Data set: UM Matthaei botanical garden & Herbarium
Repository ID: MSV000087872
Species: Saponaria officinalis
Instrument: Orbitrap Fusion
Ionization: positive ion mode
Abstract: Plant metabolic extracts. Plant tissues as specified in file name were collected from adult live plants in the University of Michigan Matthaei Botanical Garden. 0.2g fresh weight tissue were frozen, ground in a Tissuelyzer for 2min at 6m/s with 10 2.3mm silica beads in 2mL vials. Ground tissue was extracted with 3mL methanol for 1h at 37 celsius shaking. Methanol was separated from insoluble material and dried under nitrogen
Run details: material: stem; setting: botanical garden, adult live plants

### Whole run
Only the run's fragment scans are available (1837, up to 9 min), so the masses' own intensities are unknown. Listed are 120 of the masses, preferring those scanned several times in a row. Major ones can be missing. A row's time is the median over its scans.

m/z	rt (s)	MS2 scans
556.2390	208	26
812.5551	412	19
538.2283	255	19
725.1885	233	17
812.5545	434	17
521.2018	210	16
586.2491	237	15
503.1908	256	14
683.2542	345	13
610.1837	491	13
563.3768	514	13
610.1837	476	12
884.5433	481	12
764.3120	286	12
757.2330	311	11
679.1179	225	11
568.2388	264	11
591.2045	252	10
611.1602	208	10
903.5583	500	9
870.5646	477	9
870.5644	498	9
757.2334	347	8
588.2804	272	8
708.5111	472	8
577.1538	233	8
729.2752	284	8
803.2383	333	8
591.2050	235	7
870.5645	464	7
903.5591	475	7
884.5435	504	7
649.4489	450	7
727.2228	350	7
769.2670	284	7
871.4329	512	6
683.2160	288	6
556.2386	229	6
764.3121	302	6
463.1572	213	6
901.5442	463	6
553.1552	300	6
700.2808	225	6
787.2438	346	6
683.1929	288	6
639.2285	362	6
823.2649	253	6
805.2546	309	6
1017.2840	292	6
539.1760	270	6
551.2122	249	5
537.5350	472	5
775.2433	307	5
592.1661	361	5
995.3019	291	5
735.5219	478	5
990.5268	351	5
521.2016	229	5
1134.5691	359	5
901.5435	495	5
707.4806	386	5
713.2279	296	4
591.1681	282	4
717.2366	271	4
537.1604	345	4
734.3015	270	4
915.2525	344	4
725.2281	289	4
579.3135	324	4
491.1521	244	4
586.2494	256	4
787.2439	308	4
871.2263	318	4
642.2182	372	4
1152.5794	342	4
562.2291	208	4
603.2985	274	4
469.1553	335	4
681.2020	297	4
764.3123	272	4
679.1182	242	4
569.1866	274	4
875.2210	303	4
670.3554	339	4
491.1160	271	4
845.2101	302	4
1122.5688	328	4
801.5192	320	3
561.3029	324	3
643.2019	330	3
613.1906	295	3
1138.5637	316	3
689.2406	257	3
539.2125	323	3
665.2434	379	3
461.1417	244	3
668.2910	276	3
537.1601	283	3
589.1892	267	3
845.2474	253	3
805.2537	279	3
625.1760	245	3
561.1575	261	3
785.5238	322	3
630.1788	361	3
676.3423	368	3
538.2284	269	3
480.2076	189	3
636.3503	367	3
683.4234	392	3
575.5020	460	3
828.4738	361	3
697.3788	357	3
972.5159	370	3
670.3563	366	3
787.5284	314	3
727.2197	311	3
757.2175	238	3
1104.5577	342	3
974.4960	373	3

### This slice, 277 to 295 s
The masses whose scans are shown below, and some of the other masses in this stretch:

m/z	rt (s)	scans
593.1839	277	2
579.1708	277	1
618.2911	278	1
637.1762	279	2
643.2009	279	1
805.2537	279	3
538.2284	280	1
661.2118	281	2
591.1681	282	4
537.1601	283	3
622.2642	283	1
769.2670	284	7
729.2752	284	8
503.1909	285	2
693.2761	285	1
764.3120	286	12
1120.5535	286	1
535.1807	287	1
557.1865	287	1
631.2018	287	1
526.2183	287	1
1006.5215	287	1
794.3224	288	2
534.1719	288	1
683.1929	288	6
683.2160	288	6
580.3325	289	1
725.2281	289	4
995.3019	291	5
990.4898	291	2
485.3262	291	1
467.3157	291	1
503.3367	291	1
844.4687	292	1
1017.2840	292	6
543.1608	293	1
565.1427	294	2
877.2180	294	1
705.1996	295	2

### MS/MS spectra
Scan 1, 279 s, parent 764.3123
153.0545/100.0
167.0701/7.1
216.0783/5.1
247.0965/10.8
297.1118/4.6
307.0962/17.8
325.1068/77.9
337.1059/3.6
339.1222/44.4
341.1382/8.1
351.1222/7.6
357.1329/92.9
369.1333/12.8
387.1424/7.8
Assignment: [M+NH4]+ of C37H46O16; a weak lead is COc1cc(C(O)C(CO)Oc2c(OC)cc(C3Oc4c(OC)cc(C=CCO)cc4C3COC3OC(CO)C(O)C(O)C3O)cc2OC)ccc1O or something close to it. Class: 2-arylbenzofuran flavonoids.
Structure candidates for C37H46O16 [M+NH4]+, most likely first: 0.13 COc1cc(C(O)C(CO)Oc2c(OC)cc(C3Oc4c(OC)cc(C=CCO)cc4C3COC3OC(CO)C(O)C(O)C3O)cc2OC)ccc1O; 0.03 COc1cc(C(O)C(CO)Oc2c(OC)cc(C3Oc4c(OC)cc(C=CCO)cc4C3CO)cc2OC)ccc1OC1OC(CO)C(O)C(O)C1O (in silico); 0.84 not listed
Assigned peaks: 369.1333 C21H21O6+; 357.1329 C20H21O6+; 351.1222 C21H19O5+; 341.1382 C20H21O5+; 339.1222 C20H19O5+; 325.1068 C19H17O5+; 307.0962 C19H15O4+; 297.1118 C18H17O4+; 247.0965 C14H15O4+; 167.0701 C9H11O3+; 153.0545 C8H9O3+

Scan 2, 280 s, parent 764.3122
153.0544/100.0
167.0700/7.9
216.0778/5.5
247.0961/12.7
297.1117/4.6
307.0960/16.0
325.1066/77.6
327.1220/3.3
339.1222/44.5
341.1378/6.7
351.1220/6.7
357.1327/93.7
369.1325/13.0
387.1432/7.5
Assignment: [M+NH4]+ of C37H46O16; a weak lead is COc1cc(C(O)C(CO)Oc2c(OC)cc(C3Oc4c(OC)cc(C=CCO)cc4C3COC3OC(CO)C(O)C(O)C3O)cc2OC)ccc1O or something close to it. Class: 2-arylbenzofuran flavonoids.
Structure candidates for C37H46O16 [M+NH4]+, most likely first: 0.13 COc1cc(C(O)C(CO)Oc2c(OC)cc(C3Oc4c(OC)cc(C=CCO)cc4C3COC3OC(CO)C(O)C(O)C3O)cc2OC)ccc1O; 0.03 COc1cc(C(O)C(CO)Oc2c(OC)cc(C3Oc4c(OC)cc(C=CCO)cc4C3CO)cc2OC)ccc1OC1OC(CO)C(O)C(O)C1O (in silico); 0.84 not listed
Assigned peaks: 387.1432 C21H23O7+; 369.1325 C21H21O6+; 357.1327 C20H21O6+; 351.1220 C21H19O5+; 341.1378 C20H21O5+; 339.1222 C20H19O5+; 325.1066 C19H17O5+; 307.0960 C19H15O4+; 297.1117 C18H17O4+; 247.0961 C14H15O4+; 167.0700 C9H11O3+; 153.0544 C8H9O3+

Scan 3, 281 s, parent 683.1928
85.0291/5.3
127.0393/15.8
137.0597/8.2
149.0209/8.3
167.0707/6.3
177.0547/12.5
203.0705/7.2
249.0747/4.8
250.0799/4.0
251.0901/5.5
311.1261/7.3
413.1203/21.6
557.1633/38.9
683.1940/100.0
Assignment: By mass alone: 167.0707 C9H11O3+, 137.0597 C8H9O2+.

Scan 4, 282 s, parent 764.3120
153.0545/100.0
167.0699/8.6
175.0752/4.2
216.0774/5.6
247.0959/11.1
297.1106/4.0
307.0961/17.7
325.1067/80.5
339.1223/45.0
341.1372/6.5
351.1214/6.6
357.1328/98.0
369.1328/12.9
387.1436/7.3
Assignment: [M+NH4]+ of C37H46O16; a weak lead is COc1cc(C(O)C(CO)Oc2c(OC)cc(C3Oc4c(OC)cc(C=CCO)cc4C3COC3OC(CO)C(O)C(O)C3O)cc2OC)ccc1O or something close to it. Class: 2-arylbenzofuran flavonoids.
Structure candidates for C37H46O16 [M+NH4]+, most likely first: 0.13 COc1cc(C(O)C(CO)Oc2c(OC)cc(C3Oc4c(OC)cc(C=CCO)cc4C3COC3OC(CO)C(O)C(O)C3O)cc2OC)ccc1O; 0.03 COc1cc(C(O)C(CO)Oc2c(OC)cc(C3Oc4c(OC)cc(C=CCO)cc4C3CO)cc2OC)ccc1OC1OC(CO)C(O)C(O)C1O (in silico); 0.84 not listed
Assigned peaks: 387.1436 C21H23O7+; 369.1328 C21H21O6+; 357.1328 C20H21O6+; 339.1223 C20H19O5+; 325.1067 C19H17O5+; 307.0961 C19H15O4+; 247.0959 C14H15O4+; 175.0752 C11H11O2+; 167.0699 C9H11O3+; 153.0545 C8H9O3+

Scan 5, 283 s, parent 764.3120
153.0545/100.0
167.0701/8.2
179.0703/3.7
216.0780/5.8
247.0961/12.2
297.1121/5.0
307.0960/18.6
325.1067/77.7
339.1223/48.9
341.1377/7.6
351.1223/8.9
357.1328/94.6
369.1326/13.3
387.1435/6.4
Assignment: [M+NH4]+ of C37H46O16; a weak lead is COc1cc(C(O)C(CO)Oc2c(OC)cc(C3Oc4c(OC)cc(C=CCO)cc4C3COC3OC(CO)C(O)C(O)C3O)cc2OC)ccc1O or something close to it. Class: 2-arylbenzofuran flavonoids.
Structure candidates for C37H46O16 [M+NH4]+, most likely first: 0.13 COc1cc(C(O)C(CO)Oc2c(OC)cc(C3Oc4c(OC)cc(C=CCO)cc4C3COC3OC(CO)C(O)C(O)C3O)cc2OC)ccc1O; 0.03 COc1cc(C(O)C(CO)Oc2c(OC)cc(C3Oc4c(OC)cc(C=CCO)cc4C3CO)cc2OC)ccc1OC1OC(CO)C(O)C(O)C1O (in silico); 0.84 not listed
Assigned peaks: 387.1435 C21H23O7+; 369.1326 C21H21O6+; 357.1328 C20H21O6+; 351.1223 C21H19O5+; 341.1377 C20H21O5+; 339.1223 C20H19O5+; 325.1067 C19H17O5+; 307.0960 C19H15O4+; 297.1121 C18H17O4+; 247.0961 C14H15O4+; 167.0701 C9H11O3+; 153.0545 C8H9O3+

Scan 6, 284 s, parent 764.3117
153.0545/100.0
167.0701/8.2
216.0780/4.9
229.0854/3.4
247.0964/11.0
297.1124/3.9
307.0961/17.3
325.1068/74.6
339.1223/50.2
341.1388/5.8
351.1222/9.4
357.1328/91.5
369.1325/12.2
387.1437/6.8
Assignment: [M+NH4]+ of C37H46O16; a weak lead is COc1cc(C(O)C(CO)Oc2c(OC)cc(C3Oc4c(OC)cc(C=CCO)cc4C3COC3OC(CO)C(O)C(O)C3O)cc2OC)ccc1O or something close to it. Class: 2-arylbenzofuran flavonoids.
Structure candidates for C37H46O16 [M+NH4]+, most likely first: 0.13 COc1cc(C(O)C(CO)Oc2c(OC)cc(C3Oc4c(OC)cc(C=CCO)cc4C3COC3OC(CO)C(O)C(O)C3O)cc2OC)ccc1O; 0.03 COc1cc(C(O)C(CO)Oc2c(OC)cc(C3Oc4c(OC)cc(C=CCO)cc4C3CO)cc2OC)ccc1OC1OC(CO)C(O)C(O)C1O (in silico); 0.84 not listed
Assigned peaks: 387.1437 C21H23O7+; 369.1325 C21H21O6+; 357.1328 C20H21O6+; 351.1222 C21H19O5+; 341.1388 C20H21O5+; 339.1223 C20H19O5+; 325.1068 C19H17O5+; 307.0961 C19H15O4+; 247.0964 C14H15O4+; 167.0701 C9H11O3+; 153.0545 C8H9O3+

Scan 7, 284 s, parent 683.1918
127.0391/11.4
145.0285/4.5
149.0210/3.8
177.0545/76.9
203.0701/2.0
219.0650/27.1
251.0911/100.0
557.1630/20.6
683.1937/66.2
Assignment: Candidate ion formulas, none certain: C25H41NaO18P+ 0.58. The first would be C25H41O18P as [M+Na]+. If C25H41NaO18P+: assigned ions: 557.1630 C21H34O15P+, 251.0911 C13H15O5+, 219.0650 C12H11O4+, 177.0545 C10H9O3+, 145.0285 C9H5O2+.

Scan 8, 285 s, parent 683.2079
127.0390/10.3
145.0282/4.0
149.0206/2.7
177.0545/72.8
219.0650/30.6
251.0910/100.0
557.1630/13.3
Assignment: Candidate ion formulas, none certain: C33H35N2O14+ 0.40; C36H36NaO12+ 0.26.

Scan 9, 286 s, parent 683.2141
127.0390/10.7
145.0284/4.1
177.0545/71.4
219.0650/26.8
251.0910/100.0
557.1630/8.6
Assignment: Candidate ion formulas, none certain: C29H40NaO17+ 0.42.

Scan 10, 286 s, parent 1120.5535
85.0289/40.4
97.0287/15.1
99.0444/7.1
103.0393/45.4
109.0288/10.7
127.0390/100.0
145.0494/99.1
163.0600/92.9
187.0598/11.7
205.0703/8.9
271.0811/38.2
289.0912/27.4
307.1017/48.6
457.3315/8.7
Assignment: Ion C53H86NO24+, likely [M+NH4]+ of C53H82O24; structure open. Class: Prenol lipids.
Assigned peaks: 457.3315 C29H45O4+; 307.1017 C12H19O9+; 289.0912 C12H17O8+; 271.0811 C12H15O7+; 205.0703 C8H13O6+; 187.0598 C8H11O5+; 163.0600 C6H11O5+; 145.0494 C6H9O4+; 109.0288 C6H5O2+; 103.0393 C4H7O3+; 99.0444 C5H7O2+; 97.0287 C5H5O2+; 85.0289 C4H5O2+

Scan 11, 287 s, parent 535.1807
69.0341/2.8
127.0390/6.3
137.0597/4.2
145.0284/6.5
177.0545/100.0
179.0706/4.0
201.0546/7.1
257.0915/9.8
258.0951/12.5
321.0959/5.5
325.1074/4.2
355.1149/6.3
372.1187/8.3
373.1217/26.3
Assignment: Composition C26H31O12+; not identified further.
Assigned peaks: 325.1074 C19H17O5+; 321.0959 C16H17O7+; 201.0546 C12H9O3+; 177.0545 C10H9O3+; 145.0284 C9H5O2+; 137.0597 C8H9O2+

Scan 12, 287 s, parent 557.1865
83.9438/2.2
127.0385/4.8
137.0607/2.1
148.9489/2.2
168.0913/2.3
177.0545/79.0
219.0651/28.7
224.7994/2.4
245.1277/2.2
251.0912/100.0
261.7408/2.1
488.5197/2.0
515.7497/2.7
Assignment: Composition C25H33O14+; not identified further.
Assigned peaks: 251.0912 C13H15O5+; 219.0651 C12H11O4+; 177.0545 C10H9O3+

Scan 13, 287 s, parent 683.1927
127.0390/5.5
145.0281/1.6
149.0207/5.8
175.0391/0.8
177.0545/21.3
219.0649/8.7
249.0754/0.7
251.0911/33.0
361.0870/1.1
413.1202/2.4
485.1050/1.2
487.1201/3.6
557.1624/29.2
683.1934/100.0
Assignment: Tentative composition C29H35N2O17+. Another ion of the same compound would help confirm this.
Assigned peaks: 683.1934 C29H35N2O17+ (precursor); 557.1624 C23H29N2O14+ loss of C6H6O3; 487.1201 C19H23N2O13+ loss of C10H12O4; 413.1202 C17H21N2O10+; 251.0911 C13H15O5+; 219.0649 C12H11O4+; 177.0545 C10H9O3+; 145.0281 C9H5O2+

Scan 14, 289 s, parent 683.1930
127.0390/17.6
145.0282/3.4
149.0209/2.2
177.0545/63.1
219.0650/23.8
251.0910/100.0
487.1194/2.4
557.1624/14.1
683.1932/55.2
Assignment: Candidate ion formulas, none certain: C29H35N2O17+ 0.55; C32H36NaO15+ 0.12. If C29H35N2O17+: fragment formulas: 557.1624 C23H29N2O14+, 251.0910 C13H15O5+, 219.0650 C12H11O4+, 177.0545 C10H9O3+.

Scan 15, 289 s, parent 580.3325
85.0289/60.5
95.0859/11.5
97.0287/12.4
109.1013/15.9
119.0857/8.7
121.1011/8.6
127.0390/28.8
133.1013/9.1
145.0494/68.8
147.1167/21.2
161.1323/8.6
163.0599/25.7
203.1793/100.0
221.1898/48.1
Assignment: Ion C27H50NO12+, likely [M+NH4]+ of C27H46O12; structure open.
Assigned peaks: 221.1898 C15H25O+; 203.1793 C15H23+; 163.0599 C6H11O5+; 161.1323 C12H17+; 147.1167 C11H15+; 145.0494 C6H9O4+; 133.1013 C10H13+; 121.1011 C9H13+; 119.0857 C9H11+; 109.1013 C8H13+; 97.0287 C5H5O2+; 95.0859 C7H11+; 85.0289 C4H5O2+

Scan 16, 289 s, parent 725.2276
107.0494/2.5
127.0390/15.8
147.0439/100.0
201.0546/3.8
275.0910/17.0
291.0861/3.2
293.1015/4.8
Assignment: Composition C33H41O18+; not identified further.
Assigned peaks: 293.1015 C15H17O6+; 275.0910 C15H15O5+; 147.0439 C9H7O2+

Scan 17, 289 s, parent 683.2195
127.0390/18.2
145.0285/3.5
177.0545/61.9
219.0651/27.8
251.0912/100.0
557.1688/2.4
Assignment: Candidate ion formulas, none certain: C31H39O17+ 0.50.

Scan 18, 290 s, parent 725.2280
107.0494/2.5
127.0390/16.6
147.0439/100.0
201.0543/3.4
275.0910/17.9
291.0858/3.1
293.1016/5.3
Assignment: Composition C33H41O18+; not identified further.
Assigned peaks: 293.1016 C15H17O6+; 275.0910 C15H15O5+; 147.0439 C9H7O2+

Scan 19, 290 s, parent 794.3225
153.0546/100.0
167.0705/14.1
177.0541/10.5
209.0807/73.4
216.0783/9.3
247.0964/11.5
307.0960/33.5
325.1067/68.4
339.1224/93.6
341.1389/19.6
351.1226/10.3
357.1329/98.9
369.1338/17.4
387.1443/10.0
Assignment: [M+NH4]+ of C38H48O17; a weak lead is COc1cc(C(O)C(CO)Oc2c(OC)cc(C3OC(c4cc(OC)c(O)c(OC)c4)C4COCC34)cc2OC)ccc1OC1OC(CO)C(O)C(O)C1O or something close to it. Class: Lignan glycosides.
Assigned peaks: 387.1443 C21H23O7+; 369.1338 C21H21O6+; 357.1329 C20H21O6+; 351.1226 C21H19O5+; 341.1389 C20H21O5+; 339.1224 C20H19O5+; 325.1067 C19H17O5+; 307.0960 C19H15O4+; 247.0964 C14H15O4+; 209.0807 C11H13O4+; 177.0541 C10H9O3+; 167.0705 C9H11O3+; 153.0546 C8H9O3+

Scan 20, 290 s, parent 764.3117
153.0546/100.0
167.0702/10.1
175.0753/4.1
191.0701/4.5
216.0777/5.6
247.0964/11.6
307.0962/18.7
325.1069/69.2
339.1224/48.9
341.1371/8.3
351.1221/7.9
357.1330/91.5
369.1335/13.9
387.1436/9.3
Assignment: [M+NH4]+ of C37H46O16; a weak lead is COc1cc(C(O)C(CO)Oc2c(OC)cc(C3Oc4c(OC)cc(C=CCO)cc4C3COC3OC(CO)C(O)C(O)C3O)cc2OC)ccc1O or something close to it. Class: 2-arylbenzofuran flavonoids.
Structure candidates for C37H46O16 [M+NH4]+, most likely first: 0.13 COc1cc(C(O)C(CO)Oc2c(OC)cc(C3Oc4c(OC)cc(C=CCO)cc4C3COC3OC(CO)C(O)C(O)C3O)cc2OC)ccc1O; 0.03 COc1cc(C(O)C(CO)Oc2c(OC)cc(C3Oc4c(OC)cc(C=CCO)cc4C3CO)cc2OC)ccc1OC1OC(CO)C(O)C(O)C1O (in silico); 0.84 not listed
Assigned peaks: 387.1436 C21H23O7+; 369.1335 C21H21O6+; 357.1330 C20H21O6+; 351.1221 C21H19O5+; 339.1224 C20H19O5+; 325.1069 C19H17O5+; 307.0962 C19H15O4+; 247.0964 C14H15O4+; 191.0701 C11H11O3+; 175.0753 C11H11O2+; 167.0702 C9H11O3+; 153.0546 C8H9O3+

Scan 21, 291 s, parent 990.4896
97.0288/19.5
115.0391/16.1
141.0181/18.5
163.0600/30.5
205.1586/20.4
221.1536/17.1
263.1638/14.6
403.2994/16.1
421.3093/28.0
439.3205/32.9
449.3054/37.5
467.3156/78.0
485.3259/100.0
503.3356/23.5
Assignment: Ion C47H76NO21+, likely [M+NH4]+ of C47H72O21; structure open.
Assigned peaks: 503.3356 C30H47O6+; 485.3259 C30H45O5+; 467.3156 C30H43O4+; 449.3054 C30H41O3+; 439.3205 C29H43O3+; 421.3093 C29H41O2+; 403.2994 C29H39O+; 263.1638 C16H23O3+; 221.1536 C14H21O2+; 205.1586 C14H21O+; 163.0600 C6H11O5+; 141.0181 C6H5O4+; 115.0391 C5H7O3+; 97.0288 C5H5O2+

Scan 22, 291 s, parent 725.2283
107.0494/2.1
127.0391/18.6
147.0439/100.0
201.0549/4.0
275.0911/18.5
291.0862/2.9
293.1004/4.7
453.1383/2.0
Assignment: Composition C33H41O18+; not identified further.
Assigned peaks: 275.0911 C15H15O5+; 147.0439 C9H7O2+

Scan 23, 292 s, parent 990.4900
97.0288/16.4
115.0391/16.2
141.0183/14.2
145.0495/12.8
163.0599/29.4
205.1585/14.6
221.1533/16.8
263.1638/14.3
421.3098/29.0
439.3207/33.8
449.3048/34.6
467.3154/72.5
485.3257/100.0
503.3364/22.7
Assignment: Ion C47H76NO21+, likely [M+NH4]+ of C47H72O21; structure open.
Assigned peaks: 503.3364 C30H47O6+; 485.3257 C30H45O5+; 467.3154 C30H43O4+; 449.3048 C30H41O3+; 439.3207 C29H43O3+; 421.3098 C29H41O2+; 263.1638 C16H23O3+; 221.1533 C14H21O2+; 205.1585 C14H21O+; 163.0599 C6H11O5+; 145.0495 C6H9O4+; 141.0183 C6H5O4+; 115.0391 C5H7O3+; 97.0288 C5H5O2+

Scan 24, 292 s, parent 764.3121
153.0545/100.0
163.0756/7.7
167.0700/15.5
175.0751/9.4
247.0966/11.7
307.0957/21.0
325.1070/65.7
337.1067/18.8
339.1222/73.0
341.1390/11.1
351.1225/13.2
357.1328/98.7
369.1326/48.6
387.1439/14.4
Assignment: Ion C37H50NO16+, likely [M+NH4]+ of C37H46O16; structure open. Class: 2-arylbenzofuran flavonoids.
Structure candidates for C37H46O16 [M+NH4]+, most likely first: 0.12 COc1cc(C(O)C(CO)Oc2c(OC)cc(C3Oc4c(OC)cc(C=CCO)cc4C3COC3OC(CO)C(O)C(O)C3O)cc2OC)ccc1O; 0.03 COc1cc(C(O)C(CO)Oc2c(OC)cc(C3Oc4c(OC)cc(C=CCO)cc4C3CO)cc2OC)ccc1OC1OC(CO)C(O)C(O)C1O (in silico); 0.85 not listed
Assigned peaks: 387.1439 C21H23O7+; 369.1326 C21H21O6+; 357.1328 C20H21O6+; 351.1225 C21H19O5+; 341.1390 C20H21O5+; 339.1222 C20H19O5+; 337.1067 C20H17O5+; 325.1070 C19H17O5+; 307.0957 C19H15O4+; 247.0966 C14H15O4+; 175.0751 C11H11O2+; 167.0700 C9H11O3+; 163.0756 C10H11O2+; 153.0545 C8H9O3+

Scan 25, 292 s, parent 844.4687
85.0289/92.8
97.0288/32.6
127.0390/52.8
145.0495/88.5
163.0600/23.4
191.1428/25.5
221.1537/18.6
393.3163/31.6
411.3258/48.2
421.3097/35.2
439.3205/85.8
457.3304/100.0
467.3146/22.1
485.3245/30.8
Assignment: [M+NH4]+ of C42H66O16; a weak lead is CC1CCC2(C(=O)OC3OC(COC4OC(CO)C(O)C(O)C4O)C(O)C(O)C3O)CCC3(C)C(=CCC4C5(C)CCC(O)C(C)(C(=O)O)C5CCC43C)C2C1(C)O or something close to it. Class: Prenol lipids.
Assigned peaks: 467.3146 C30H43O4+; 457.3304 C29H45O4+; 439.3205 C29H43O3+; 421.3097 C29H41O2+; 411.3258 C28H43O2+; 393.3163 C28H41O+; 221.1537 C14H21O2+; 191.1428 C13H19O+; 163.0600 C6H11O5+; 145.0495 C6H9O4+; 97.0288 C5H5O2+; 85.0289 C4H5O2+

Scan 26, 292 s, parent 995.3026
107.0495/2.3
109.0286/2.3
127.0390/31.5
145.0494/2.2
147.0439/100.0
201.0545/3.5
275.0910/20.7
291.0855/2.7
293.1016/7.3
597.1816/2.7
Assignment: Tentative composition C45H55O25+. Another ion of the same compound would help confirm this.
Assigned peaks: 293.1016 C15H17O6+; 275.0910 C15H15O5+; 147.0439 C9H7O2+

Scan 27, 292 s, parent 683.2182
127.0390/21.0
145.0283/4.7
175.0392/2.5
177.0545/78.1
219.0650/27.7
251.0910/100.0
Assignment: Tentative composition C31H39O17+. This scan alone may not settle the call.
Assigned peaks: 251.0910 C13H15O5+; 219.0650 C12H11O4+; 177.0545 C10H9O3+; 145.0283 C9H5O2+

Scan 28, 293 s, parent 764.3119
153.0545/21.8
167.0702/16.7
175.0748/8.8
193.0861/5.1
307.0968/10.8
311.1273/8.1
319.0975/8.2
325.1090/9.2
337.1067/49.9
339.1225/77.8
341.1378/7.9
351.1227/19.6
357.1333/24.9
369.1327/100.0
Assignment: Ion C37H50NO16+, likely [M+NH4]+ of C37H46O16; structure open.
Assigned peaks: 369.1327 C21H21O6+; 357.1333 C20H21O6+; 351.1227 C21H19O5+; 341.1378 C20H21O5+; 339.1225 C20H19O5+; 337.1067 C20H17O5+; 319.0975 C20H15O4+; 311.1273 C19H19O4+; 307.0968 C19H15O4+; 193.0861 C11H13O3+; 175.0748 C11H11O2+; 167.0702 C9H11O3+; 153.0545 C8H9O3+

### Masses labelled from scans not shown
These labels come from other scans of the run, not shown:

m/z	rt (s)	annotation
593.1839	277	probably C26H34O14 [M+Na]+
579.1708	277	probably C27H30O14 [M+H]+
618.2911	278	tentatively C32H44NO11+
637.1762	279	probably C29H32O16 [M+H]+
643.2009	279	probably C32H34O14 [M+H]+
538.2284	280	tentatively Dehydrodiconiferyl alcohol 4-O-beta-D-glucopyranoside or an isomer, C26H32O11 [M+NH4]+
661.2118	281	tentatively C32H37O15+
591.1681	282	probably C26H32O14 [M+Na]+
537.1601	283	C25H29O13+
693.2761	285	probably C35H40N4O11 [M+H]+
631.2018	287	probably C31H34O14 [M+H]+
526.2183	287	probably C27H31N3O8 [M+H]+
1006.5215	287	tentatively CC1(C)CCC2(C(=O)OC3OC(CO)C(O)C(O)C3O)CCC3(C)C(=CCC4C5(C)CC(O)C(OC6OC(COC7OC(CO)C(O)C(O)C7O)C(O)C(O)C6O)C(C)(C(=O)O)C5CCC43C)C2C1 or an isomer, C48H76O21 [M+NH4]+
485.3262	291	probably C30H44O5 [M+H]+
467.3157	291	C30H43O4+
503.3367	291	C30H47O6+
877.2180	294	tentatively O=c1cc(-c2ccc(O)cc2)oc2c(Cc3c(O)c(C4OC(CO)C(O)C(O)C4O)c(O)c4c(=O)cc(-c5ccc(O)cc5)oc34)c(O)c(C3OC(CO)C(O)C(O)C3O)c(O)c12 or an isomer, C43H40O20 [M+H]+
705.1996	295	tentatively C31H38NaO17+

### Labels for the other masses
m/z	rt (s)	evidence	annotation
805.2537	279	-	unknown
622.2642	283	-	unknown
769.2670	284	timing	probably [M+Na]+ of the molecule that gives 764.3120 (C37H46O16)
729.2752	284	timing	probably [M+H-H2O]+ of the molecule that gives 764.3120 (C37H46O16)
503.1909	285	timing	probably [M+H-H2O]+ of the molecule that gives 538.2284 (C26H32O11)
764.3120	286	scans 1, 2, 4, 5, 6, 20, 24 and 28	tentatively COc1cc(C(O)C(CO)Oc2c(OC)cc(C3Oc4c(OC)cc(C=CCO)cc4C3COC3OC(CO)C(O)C(O)C3O)cc2OC)ccc1O or an isomer, C37H46O16 [M+NH4]+
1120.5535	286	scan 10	probably C53H82O24 [M+NH4]+
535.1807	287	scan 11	C26H31O12+
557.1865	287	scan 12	C25H33O14+
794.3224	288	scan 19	tentatively COc1cc(C(O)C(CO)Oc2c(OC)cc(C3OC(c4cc(OC)c(O)c(OC)c4)C4COCC34)cc2OC)ccc1OC1OC(CO)C(O)C(O)C1O or an isomer, C38H48O17 [M+NH4]+
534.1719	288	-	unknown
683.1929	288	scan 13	tentatively C29H35N2O17+
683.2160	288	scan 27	tentatively C31H39O17+
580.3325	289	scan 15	probably C27H46O12 [M+NH4]+
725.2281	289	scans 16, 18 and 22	C33H41O18+
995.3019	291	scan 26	tentatively C45H55O25+
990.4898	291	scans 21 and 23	probably C47H72O21 [M+NH4]+
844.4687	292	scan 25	tentatively CC1CCC2(C(=O)OC3OC(COC4OC(CO)C(O)C(O)C4O)C(O)C(O)C3O)CCC3(C)C(=CCC4C5(C)CCC(O)C(C)(C(=O)O)C5CCC43C)C2C1(C)O or an isomer, C42H66O16 [M+NH4]+
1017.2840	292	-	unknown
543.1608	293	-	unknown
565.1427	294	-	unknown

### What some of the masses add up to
- At 280 s, 2 masses probably come from one molecule, tentatively Dehydrodiconiferyl alcohol 4-O-beta-D-glucopyranoside or an isomer (C26H32O11): 538.2284 [M+NH4]+ and 503.1909 [M+H-H2O]+.
- At 286 s, 3 masses probably come from one molecule, tentatively COc1cc(C(O)C(CO)Oc2c(OC)cc(C3Oc4c(OC)cc(C=CCO)cc4C3COC3OC(CO)C(O)C(O)C3O)cc2OC)ccc1O or an isomer (C37H46O16): 764.3120 [M+NH4]+, 769.2670 [M+Na]+ and 729.2752 [M+H-H2O]+.